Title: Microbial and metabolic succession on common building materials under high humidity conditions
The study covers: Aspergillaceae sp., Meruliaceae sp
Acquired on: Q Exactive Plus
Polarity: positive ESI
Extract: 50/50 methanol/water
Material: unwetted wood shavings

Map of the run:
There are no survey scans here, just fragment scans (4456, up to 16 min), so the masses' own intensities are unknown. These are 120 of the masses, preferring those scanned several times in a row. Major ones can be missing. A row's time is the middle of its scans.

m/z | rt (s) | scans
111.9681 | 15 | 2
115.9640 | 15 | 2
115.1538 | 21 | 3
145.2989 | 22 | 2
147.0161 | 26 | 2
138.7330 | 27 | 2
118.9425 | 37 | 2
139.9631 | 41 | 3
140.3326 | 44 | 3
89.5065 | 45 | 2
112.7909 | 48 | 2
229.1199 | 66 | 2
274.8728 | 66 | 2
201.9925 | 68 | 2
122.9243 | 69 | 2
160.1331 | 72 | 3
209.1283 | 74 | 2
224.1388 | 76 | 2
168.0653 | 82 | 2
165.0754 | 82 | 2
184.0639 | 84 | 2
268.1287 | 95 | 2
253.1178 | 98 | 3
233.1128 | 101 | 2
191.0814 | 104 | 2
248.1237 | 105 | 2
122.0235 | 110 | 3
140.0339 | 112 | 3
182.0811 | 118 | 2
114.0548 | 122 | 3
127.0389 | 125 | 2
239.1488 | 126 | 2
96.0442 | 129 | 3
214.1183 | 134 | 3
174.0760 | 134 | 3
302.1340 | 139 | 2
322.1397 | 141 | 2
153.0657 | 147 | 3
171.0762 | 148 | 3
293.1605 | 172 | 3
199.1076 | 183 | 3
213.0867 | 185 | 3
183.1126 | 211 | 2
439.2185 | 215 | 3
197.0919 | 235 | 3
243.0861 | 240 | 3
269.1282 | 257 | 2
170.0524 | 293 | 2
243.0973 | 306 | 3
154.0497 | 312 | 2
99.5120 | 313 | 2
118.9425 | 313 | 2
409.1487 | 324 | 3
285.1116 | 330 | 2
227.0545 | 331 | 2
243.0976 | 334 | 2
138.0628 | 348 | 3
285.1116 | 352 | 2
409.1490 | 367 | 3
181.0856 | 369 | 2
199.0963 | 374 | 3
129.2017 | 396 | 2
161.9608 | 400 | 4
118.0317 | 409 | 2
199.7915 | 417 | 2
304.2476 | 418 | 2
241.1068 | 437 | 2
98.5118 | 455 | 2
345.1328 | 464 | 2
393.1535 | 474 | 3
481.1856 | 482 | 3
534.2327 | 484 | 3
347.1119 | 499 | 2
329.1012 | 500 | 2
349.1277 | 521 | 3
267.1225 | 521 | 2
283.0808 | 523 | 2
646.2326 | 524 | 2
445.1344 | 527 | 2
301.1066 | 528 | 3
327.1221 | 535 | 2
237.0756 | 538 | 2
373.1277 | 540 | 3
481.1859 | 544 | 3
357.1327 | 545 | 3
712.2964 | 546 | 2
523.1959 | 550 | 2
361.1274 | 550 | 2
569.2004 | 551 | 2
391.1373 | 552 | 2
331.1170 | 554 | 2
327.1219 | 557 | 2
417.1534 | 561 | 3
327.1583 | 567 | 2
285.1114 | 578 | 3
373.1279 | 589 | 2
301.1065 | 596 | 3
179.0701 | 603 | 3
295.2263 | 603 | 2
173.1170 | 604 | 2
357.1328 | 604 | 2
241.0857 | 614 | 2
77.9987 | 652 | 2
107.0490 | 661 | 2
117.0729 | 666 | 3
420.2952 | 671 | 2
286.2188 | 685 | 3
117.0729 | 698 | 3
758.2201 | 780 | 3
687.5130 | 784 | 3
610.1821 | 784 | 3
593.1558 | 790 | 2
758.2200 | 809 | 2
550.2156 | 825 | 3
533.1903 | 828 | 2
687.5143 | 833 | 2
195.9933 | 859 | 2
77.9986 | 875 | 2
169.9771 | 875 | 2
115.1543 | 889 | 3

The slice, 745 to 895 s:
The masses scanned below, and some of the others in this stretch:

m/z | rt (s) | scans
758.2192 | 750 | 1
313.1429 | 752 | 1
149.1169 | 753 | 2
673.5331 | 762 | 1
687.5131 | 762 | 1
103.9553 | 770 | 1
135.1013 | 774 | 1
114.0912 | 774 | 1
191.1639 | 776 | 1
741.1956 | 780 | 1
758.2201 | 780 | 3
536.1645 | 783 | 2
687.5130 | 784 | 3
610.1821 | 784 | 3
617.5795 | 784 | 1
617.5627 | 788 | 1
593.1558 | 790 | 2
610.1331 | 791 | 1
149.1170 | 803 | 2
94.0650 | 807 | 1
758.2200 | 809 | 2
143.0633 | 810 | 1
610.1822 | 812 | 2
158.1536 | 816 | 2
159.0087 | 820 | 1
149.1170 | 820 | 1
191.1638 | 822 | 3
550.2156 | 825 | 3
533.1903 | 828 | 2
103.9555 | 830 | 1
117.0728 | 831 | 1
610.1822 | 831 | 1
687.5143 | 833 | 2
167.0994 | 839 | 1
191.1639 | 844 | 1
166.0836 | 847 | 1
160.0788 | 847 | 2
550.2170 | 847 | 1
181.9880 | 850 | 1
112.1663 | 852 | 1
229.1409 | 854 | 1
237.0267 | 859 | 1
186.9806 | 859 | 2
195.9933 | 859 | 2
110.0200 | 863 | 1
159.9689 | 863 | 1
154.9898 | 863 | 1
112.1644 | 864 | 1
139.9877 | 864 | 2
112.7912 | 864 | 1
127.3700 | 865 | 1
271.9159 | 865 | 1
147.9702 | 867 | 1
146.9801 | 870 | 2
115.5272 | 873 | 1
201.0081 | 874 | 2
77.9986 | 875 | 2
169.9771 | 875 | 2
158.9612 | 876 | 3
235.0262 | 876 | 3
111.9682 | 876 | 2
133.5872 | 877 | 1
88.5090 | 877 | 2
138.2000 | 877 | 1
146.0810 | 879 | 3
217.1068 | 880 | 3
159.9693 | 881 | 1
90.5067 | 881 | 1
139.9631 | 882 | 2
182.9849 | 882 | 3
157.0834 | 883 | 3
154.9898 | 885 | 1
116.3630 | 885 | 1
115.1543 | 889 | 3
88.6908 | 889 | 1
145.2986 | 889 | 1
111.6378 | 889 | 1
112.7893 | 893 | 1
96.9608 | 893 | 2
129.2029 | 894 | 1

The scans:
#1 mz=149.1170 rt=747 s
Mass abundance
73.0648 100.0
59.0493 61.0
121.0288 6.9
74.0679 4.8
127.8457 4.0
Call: Likely formula C7H16O3 ([M+H]+, ion C7H17O3+).
Possible structures for C7H16O3 [M+H]+ (probability):
- 0.21 1-(1-methoxypropan-2-yloxy)propan-2-ol, COCC(C)OCC(C)O
- 0.03 2-(2-methoxypropoxy)propan-1-ol, COC(C)COC(C)CO
- 0.76 other
Peak formulas, by exact mass:
- 59.0493 = C3H7O+ loss of C4H10O2
- 73.0648 = C4H9O+ loss of C3H8O2

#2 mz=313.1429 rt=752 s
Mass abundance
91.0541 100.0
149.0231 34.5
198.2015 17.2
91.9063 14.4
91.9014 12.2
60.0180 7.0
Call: Likely Benzyl butyl phthalate, CCCCOC(=O)c1ccccc1C(=O)OCc1ccccc1 or a close isomer (C19H20O4, [M+H]+). Class: Benzene and substituted derivatives.
Possible structures for C19H20O4 [M+H]+ (probability):
- 0.27 Benzyl butyl phthalate, CCCCOC(=O)c1ccccc1C(=O)OCc1ccccc1
- 0.03 1-O-benzyl 2-O-(2-methylpropyl) benzene-1,2-dicarboxylate, CC(C)COC(=O)c1ccccc1C(=O)OCc1ccccc1
- 0.70 other
Peak formulas, by exact mass:
- 91.0541 = C7H7+
- 149.0231 = C8H5O3+

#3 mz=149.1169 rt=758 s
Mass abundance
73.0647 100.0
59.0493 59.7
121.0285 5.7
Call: Likely formula C7H16O3 ([M+H]+, ion C7H17O3+). Class: Organooxygen compounds.
Possible structures for C7H16O3 [M+H]+ (probability):
- 0.21 1-(1-methoxypropan-2-yloxy)propan-2-ol, COCC(C)OCC(C)O
- 0.03 2-(2-methoxypropoxy)propan-1-ol, COC(C)COC(C)CO
- 0.76 other
Peak formulas, by exact mass:
- 59.0493 = C3H7O+ loss of C4H10O2
- 73.0647 = C4H9O+ loss of C3H8O2

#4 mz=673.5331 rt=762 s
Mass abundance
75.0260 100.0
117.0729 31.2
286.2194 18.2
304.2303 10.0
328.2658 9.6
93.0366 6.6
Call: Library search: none. Formula candidates: C41H73N2O3S+, score 0.10.

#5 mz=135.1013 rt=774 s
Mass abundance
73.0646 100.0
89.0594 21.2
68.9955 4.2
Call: Ion formula C6H15O3+; adduct and structure open. This ion alone may not settle the call.
Peak formulas, by exact mass:
- 73.0646 = C4H9O+ loss of C2H6O2
- 89.0594 = C4H9O2+ loss of C2H6O

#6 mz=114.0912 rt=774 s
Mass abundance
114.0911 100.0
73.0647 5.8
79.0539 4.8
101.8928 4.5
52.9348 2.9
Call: Ion formula C6H12NO+; adduct and structure open.
Peak formulas, by exact mass:
- 73.0647 = C4H9O+ loss of C2H3N
- 79.0539 = C6H7+ loss of H2O + NH3
- 114.0911 = C6H12NO+ (precursor)

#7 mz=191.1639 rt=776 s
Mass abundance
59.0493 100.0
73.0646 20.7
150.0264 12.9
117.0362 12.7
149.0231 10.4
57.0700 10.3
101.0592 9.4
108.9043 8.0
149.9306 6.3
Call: Likely formula C10H22O3 ([M+H]+, ion C10H23O3+).
Possible structures for C10H22O3 [M+H]+ (probability):
- 0.17 1-(1-butoxypropan-2-yloxy)propan-2-ol, CCCCOCC(C)OCC(C)O
- 0.03 3-(3-butoxypropoxy)propan-1-ol, CCCCOCCCOCCCO (in silico)
- 0.80 other
Peak formulas, by exact mass:
- 57.0700 = C4H9+
- 59.0493 = C3H7O+
- 73.0646 = C4H9O+
- 101.0592 = C5H9O2+

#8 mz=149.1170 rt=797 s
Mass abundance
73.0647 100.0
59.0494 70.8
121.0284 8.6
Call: Likely formula C7H16O3 ([M+H]+, ion C7H17O3+).
Possible structures for C7H16O3 [M+H]+ (probability):
- 0.21 1-(1-methoxypropan-2-yloxy)propan-2-ol, COCC(C)OCC(C)O
- 0.03 2-(2-methoxypropoxy)propan-1-ol, COC(C)COC(C)CO
- 0.76 other
Peak formulas, by exact mass:
- 59.0494 = C3H7O+ loss of C4H10O2
- 73.0647 = C4H9O+ loss of C3H8O2

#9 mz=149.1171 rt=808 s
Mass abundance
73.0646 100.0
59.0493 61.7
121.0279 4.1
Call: Likely formula C7H16O3 ([M+H]+, ion C7H17O3+).
Possible structures for C7H16O3 [M+H]+ (probability):
- 0.21 1-(1-methoxypropan-2-yloxy)propan-2-ol, COCC(C)OCC(C)O
- 0.03 2-(2-methoxypropoxy)propan-1-ol, COC(C)COC(C)CO
- 0.76 other
Peak formulas, by exact mass:
- 59.0493 = C3H7O+ loss of C4H10O2
- 73.0646 = C4H9O+ loss of C3H8O2

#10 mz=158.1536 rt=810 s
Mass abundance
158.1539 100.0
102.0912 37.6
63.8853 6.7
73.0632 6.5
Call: Likely formula C9H19NO ([M+H]+, ion C9H20NO+).
Peak formulas, by exact mass:
- 102.0912 = C5H12NO+ loss of C4H8
- 158.1539 = C9H20NO+ (precursor)

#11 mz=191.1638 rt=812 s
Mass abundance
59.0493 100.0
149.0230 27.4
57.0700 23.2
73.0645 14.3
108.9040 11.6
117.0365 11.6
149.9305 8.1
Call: Likely formula C10H22O3 ([M+H]+, ion C10H23O3+).
Possible structures for C10H22O3 [M+H]+ (probability):
- 0.17 1-(1-butoxypropan-2-yloxy)propan-2-ol, CCCCOCC(C)OCC(C)O
- 0.03 3-(3-butoxypropoxy)propan-1-ol, CCCCOCCCOCCCO (in silico)
- 0.80 other
Peak formulas, by exact mass:
- 57.0700 = C4H9+
- 59.0493 = C3H7O+
- 73.0645 = C4H9O+

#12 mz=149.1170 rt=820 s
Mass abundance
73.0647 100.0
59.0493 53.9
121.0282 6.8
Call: Likely formula C7H16O3 ([M+H]+, ion C7H17O3+).
Possible structures for C7H16O3 [M+H]+ (probability):
- 0.21 1-(1-methoxypropan-2-yloxy)propan-2-ol, COCC(C)OCC(C)O
- 0.03 2-(2-methoxypropoxy)propan-1-ol, COC(C)COC(C)CO
- 0.76 other
Peak formulas, by exact mass:
- 59.0493 = C3H7O+ loss of C4H10O2
- 73.0647 = C4H9O+ loss of C3H8O2

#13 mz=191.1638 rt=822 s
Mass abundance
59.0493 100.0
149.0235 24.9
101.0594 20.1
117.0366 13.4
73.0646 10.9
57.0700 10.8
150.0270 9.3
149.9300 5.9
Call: Likely formula C10H22O3 ([M+H]+, ion C10H23O3+).
Possible structures for C10H22O3 [M+H]+ (probability):
- 0.17 1-(1-butoxypropan-2-yloxy)propan-2-ol, CCCCOCC(C)OCC(C)O
- 0.03 3-(3-butoxypropoxy)propan-1-ol, CCCCOCCCOCCCO (in silico)
- 0.80 other
Peak formulas, by exact mass:
- 57.0700 = C4H9+
- 59.0493 = C3H7O+
- 73.0646 = C4H9O+
- 101.0594 = C5H9O2+

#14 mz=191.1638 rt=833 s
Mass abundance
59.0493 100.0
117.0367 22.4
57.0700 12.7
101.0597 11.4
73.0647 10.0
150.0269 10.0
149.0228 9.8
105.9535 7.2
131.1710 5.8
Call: Likely formula C10H22O3 ([M+H]+, ion C10H23O3+).
Possible structures for C10H22O3 [M+H]+ (probability):
- 0.17 1-(1-butoxypropan-2-yloxy)propan-2-ol, CCCCOCC(C)OCC(C)O
- 0.03 3-(3-butoxypropoxy)propan-1-ol, CCCCOCCCOCCCO (in silico)
- 0.80 other
Peak formulas, by exact mass:
- 57.0700 = C4H9+
- 59.0493 = C3H7O+
- 73.0647 = C4H9O+
- 101.0597 = C5H9O2+

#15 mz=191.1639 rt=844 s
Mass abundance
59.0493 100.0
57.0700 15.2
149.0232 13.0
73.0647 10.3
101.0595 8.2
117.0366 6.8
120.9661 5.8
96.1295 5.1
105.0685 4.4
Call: Likely formula C10H22O3 ([M+H]+, ion C10H23O3+).
Possible structures for C10H22O3 [M+H]+ (probability):
- 0.17 1-(1-butoxypropan-2-yloxy)propan-2-ol, CCCCOCC(C)OCC(C)O
- 0.03 3-(3-butoxypropoxy)propan-1-ol, CCCCOCCCOCCCO (in silico)
- 0.80 other
Peak formulas, by exact mass:
- 57.0700 = C4H9+
- 59.0493 = C3H7O+
- 73.0647 = C4H9O+
- 101.0595 = C5H9O2+

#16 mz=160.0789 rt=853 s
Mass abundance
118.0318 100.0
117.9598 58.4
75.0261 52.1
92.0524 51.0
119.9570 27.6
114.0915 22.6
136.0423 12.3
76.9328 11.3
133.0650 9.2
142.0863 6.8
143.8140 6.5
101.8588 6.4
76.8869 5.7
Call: Ion formula probably C7H14NOS+.
Peak formulas, by exact mass:
- 75.0261 = C3H7S+ loss of C4H7NO
- 92.0524 = C3H10NS+ loss of C4H4O
- 114.0915 = C6H12NO+ loss of CH2S
- 118.0318 = C4H8NOS+ loss of C3H6

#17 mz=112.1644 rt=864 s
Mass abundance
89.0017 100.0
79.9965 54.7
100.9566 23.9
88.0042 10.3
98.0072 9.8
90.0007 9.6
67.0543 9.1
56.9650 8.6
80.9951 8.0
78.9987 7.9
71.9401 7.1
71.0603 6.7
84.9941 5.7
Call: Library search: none. Formula: undetermined.

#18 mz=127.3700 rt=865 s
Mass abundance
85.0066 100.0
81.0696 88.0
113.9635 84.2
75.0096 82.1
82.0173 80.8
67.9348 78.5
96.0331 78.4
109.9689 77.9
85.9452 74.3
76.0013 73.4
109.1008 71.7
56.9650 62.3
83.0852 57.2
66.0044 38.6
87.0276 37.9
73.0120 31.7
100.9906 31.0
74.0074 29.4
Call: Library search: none. Formula: undetermined.

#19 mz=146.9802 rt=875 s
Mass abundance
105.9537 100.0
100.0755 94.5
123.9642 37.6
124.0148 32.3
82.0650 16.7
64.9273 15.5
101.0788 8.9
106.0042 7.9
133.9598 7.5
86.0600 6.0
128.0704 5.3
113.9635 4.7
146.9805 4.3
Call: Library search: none. Formula: undetermined.

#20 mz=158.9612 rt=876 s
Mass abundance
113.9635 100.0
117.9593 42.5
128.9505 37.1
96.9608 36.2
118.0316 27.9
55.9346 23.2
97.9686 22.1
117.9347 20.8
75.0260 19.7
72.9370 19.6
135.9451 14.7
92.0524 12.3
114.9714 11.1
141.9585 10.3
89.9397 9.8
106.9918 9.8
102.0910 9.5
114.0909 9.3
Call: Likely inorganic or metal-containing ion.

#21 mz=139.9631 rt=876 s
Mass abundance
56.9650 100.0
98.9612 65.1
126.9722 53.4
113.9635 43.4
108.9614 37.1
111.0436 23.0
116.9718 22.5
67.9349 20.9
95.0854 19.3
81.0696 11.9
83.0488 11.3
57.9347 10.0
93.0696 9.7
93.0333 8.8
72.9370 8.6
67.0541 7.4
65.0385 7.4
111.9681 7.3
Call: Likely inorganic or metal-containing ion.

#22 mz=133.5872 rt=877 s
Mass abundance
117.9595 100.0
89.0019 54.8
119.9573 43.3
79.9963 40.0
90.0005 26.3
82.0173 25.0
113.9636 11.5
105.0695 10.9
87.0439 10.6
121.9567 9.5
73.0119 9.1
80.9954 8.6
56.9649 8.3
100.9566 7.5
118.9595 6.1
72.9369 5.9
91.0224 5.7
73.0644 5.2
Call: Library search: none. Formula: undetermined.

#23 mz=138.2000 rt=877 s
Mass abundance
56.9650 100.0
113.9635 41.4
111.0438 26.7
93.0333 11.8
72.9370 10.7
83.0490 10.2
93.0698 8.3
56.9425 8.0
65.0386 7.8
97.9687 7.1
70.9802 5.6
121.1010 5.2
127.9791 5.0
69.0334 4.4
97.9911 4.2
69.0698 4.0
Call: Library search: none. Formula: undetermined.

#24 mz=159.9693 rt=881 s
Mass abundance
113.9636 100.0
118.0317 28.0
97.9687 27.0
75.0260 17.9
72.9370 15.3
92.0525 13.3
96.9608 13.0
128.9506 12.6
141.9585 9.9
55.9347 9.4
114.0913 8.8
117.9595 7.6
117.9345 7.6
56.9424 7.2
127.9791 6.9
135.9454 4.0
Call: Likely inorganic or metal-containing ion.

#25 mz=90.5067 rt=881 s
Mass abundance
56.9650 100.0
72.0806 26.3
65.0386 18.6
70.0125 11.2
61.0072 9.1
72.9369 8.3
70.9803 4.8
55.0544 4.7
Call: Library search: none. Formula: undetermined.

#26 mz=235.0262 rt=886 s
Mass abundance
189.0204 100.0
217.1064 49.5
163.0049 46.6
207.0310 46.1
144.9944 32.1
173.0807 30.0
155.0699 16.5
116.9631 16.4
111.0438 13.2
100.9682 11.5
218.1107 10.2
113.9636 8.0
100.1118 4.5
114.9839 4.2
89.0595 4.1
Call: Probably not a sample metabolite as such: iron adduct ion, FeC7H15O5+. This scan alone may not settle the call.

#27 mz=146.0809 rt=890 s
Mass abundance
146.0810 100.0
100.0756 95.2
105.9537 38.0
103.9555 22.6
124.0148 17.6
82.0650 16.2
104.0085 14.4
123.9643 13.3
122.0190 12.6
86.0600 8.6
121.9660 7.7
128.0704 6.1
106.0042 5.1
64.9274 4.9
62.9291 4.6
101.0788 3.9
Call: Likely formula C6H11NO3 ([M+H]+, ion C6H12NO3+).

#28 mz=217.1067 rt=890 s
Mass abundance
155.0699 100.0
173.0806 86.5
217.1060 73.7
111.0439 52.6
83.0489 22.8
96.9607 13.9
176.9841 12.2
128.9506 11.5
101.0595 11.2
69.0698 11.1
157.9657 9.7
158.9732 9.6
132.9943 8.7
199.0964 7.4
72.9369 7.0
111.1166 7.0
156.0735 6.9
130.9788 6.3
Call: [M+H]+ of C10H16O5; a weak lead is Lactone G (AA-DEG), O=C1CCCCC(=O)OCCOCCO1 or something close to it.
Possible structures (probability):
- 0.32 Lactone G (AA-DEG), O=C1CCCCC(=O)OCCOCCO1 as [M+H]+
- 0.07 bis(2-hydroxyethyl) hexanedioate, O=C(CCCCC(=O)OCCO)OCCO as [M+H-H2O]+
- 0.06 6-[2-(2-hydroxyethoxy)ethoxy]-6-oxohexanoic acid, O=C(O)CCCCC(=O)OCCOCCO as [M+H-H2O]+
- 0.55 other
Peak formulas, by exact mass:
- 69.0698 = C5H9+
- 83.0489 = C5H7O+
- 101.0595 = C5H9O2+
- 111.0439 = C6H7O2+
- 111.1166 = C8H15+
- 155.0699 = C8H11O3+ loss of C2H6O2
- 173.0806 = C8H13O4+ loss of C2H4O
- 199.0964 = C10H15O4+ loss of H2O
- 217.1060 = C10H17O5+ (precursor)

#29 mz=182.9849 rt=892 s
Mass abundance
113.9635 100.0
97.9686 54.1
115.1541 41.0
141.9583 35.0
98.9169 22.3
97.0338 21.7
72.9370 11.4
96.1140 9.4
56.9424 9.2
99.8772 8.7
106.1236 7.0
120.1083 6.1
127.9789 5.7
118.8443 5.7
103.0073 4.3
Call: Likely inorganic or metal-containing ion. This scan alone may not settle the call.

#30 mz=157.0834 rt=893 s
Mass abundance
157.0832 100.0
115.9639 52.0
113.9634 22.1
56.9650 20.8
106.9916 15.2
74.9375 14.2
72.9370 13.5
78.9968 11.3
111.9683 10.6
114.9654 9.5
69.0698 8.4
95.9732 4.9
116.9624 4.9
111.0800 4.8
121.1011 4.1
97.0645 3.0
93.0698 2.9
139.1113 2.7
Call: Ion formula probably C6H14NaO3+. This ion alone may not settle the call. Some main peaks are unassigned, so the spectrum may be mixed.

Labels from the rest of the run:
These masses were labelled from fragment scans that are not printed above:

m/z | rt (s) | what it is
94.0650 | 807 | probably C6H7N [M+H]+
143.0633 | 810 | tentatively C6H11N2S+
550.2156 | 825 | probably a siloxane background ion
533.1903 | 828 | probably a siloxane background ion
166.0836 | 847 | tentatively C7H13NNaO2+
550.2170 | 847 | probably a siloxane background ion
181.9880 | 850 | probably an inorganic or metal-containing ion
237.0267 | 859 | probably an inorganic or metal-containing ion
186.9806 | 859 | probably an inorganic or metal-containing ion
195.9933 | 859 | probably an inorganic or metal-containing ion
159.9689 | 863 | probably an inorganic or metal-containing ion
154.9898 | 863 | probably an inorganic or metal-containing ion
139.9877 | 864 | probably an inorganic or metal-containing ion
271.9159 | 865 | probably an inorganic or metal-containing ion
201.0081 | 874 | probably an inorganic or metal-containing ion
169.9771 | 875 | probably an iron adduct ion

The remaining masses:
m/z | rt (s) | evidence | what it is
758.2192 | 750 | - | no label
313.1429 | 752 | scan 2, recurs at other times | likely Benzyl butyl phthalate or an isomer, C19H20O4 [M+H]+, usually a lab contaminant (perhaps background, or a peak's tail)
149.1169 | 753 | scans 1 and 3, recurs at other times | probably C7H16O3 [M+H]+ (perhaps background, or a peak's tail)
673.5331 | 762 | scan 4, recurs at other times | no label (perhaps background, or a peak's tail)
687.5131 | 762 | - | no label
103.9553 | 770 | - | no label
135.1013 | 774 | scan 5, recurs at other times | probably C6H15O3+ (perhaps background, or a peak's tail)
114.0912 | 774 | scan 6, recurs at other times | C6H12NO+ (perhaps background, or a peak's tail)
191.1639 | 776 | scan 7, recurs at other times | probably C10H22O3 [M+H]+ (perhaps background, or a peak's tail)
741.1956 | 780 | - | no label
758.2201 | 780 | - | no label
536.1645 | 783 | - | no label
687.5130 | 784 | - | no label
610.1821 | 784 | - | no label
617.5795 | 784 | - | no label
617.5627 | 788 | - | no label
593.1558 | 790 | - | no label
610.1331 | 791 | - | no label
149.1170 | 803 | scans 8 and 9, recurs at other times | probably C7H16O3 [M+H]+ (perhaps background, or a peak's tail)
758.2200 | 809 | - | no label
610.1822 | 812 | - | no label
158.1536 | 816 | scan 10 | probably C9H19NO [M+H]+
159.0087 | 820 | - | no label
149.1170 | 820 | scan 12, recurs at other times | probably C7H16O3 [M+H]+ (perhaps background, or a peak's tail)
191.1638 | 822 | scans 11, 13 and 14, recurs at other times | probably C10H22O3 [M+H]+ (perhaps background, or a peak's tail)
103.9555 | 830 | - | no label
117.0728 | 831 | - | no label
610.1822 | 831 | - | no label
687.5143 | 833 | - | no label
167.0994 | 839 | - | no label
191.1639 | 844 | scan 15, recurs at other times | probably C10H22O3 [M+H]+ (perhaps background, or a peak's tail)
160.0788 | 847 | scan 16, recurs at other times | tentatively C7H14NOS+ (perhaps background, or a peak's tail)
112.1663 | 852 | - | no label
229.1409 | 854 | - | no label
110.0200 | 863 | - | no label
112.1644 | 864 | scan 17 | no label
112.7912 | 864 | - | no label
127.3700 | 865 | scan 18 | no label
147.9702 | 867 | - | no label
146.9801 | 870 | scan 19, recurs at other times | no label (perhaps background, or a peak's tail)
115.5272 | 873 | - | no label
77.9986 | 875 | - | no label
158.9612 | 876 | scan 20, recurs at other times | probably an inorganic or metal-containing ion (perhaps background, or a peak's tail)
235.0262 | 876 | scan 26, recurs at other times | probably an iron adduct ion (perhaps background, or a peak's tail)
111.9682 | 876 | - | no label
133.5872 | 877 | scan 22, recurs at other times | no label (perhaps background, or a peak's tail)
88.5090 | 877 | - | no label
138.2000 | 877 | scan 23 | no label
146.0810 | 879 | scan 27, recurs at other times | probably C6H11NO3 [M+H]+ (perhaps background, or a peak's tail)
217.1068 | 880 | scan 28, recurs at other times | tentatively Lactone G (AA-DEG) or an isomer, C10H16O5 [M+H]+, usually a lab contaminant (perhaps background, or a peak's tail)
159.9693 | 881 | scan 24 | probably an inorganic or metal-containing ion
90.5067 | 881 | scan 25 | no label
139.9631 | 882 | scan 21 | probably an inorganic or metal-containing ion
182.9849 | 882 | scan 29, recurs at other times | probably an inorganic or metal-containing ion (perhaps background, or a peak's tail)
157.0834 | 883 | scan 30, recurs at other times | tentatively C6H14NaO3+ (the spectrum may be mixed) (perhaps background, or a peak's tail)
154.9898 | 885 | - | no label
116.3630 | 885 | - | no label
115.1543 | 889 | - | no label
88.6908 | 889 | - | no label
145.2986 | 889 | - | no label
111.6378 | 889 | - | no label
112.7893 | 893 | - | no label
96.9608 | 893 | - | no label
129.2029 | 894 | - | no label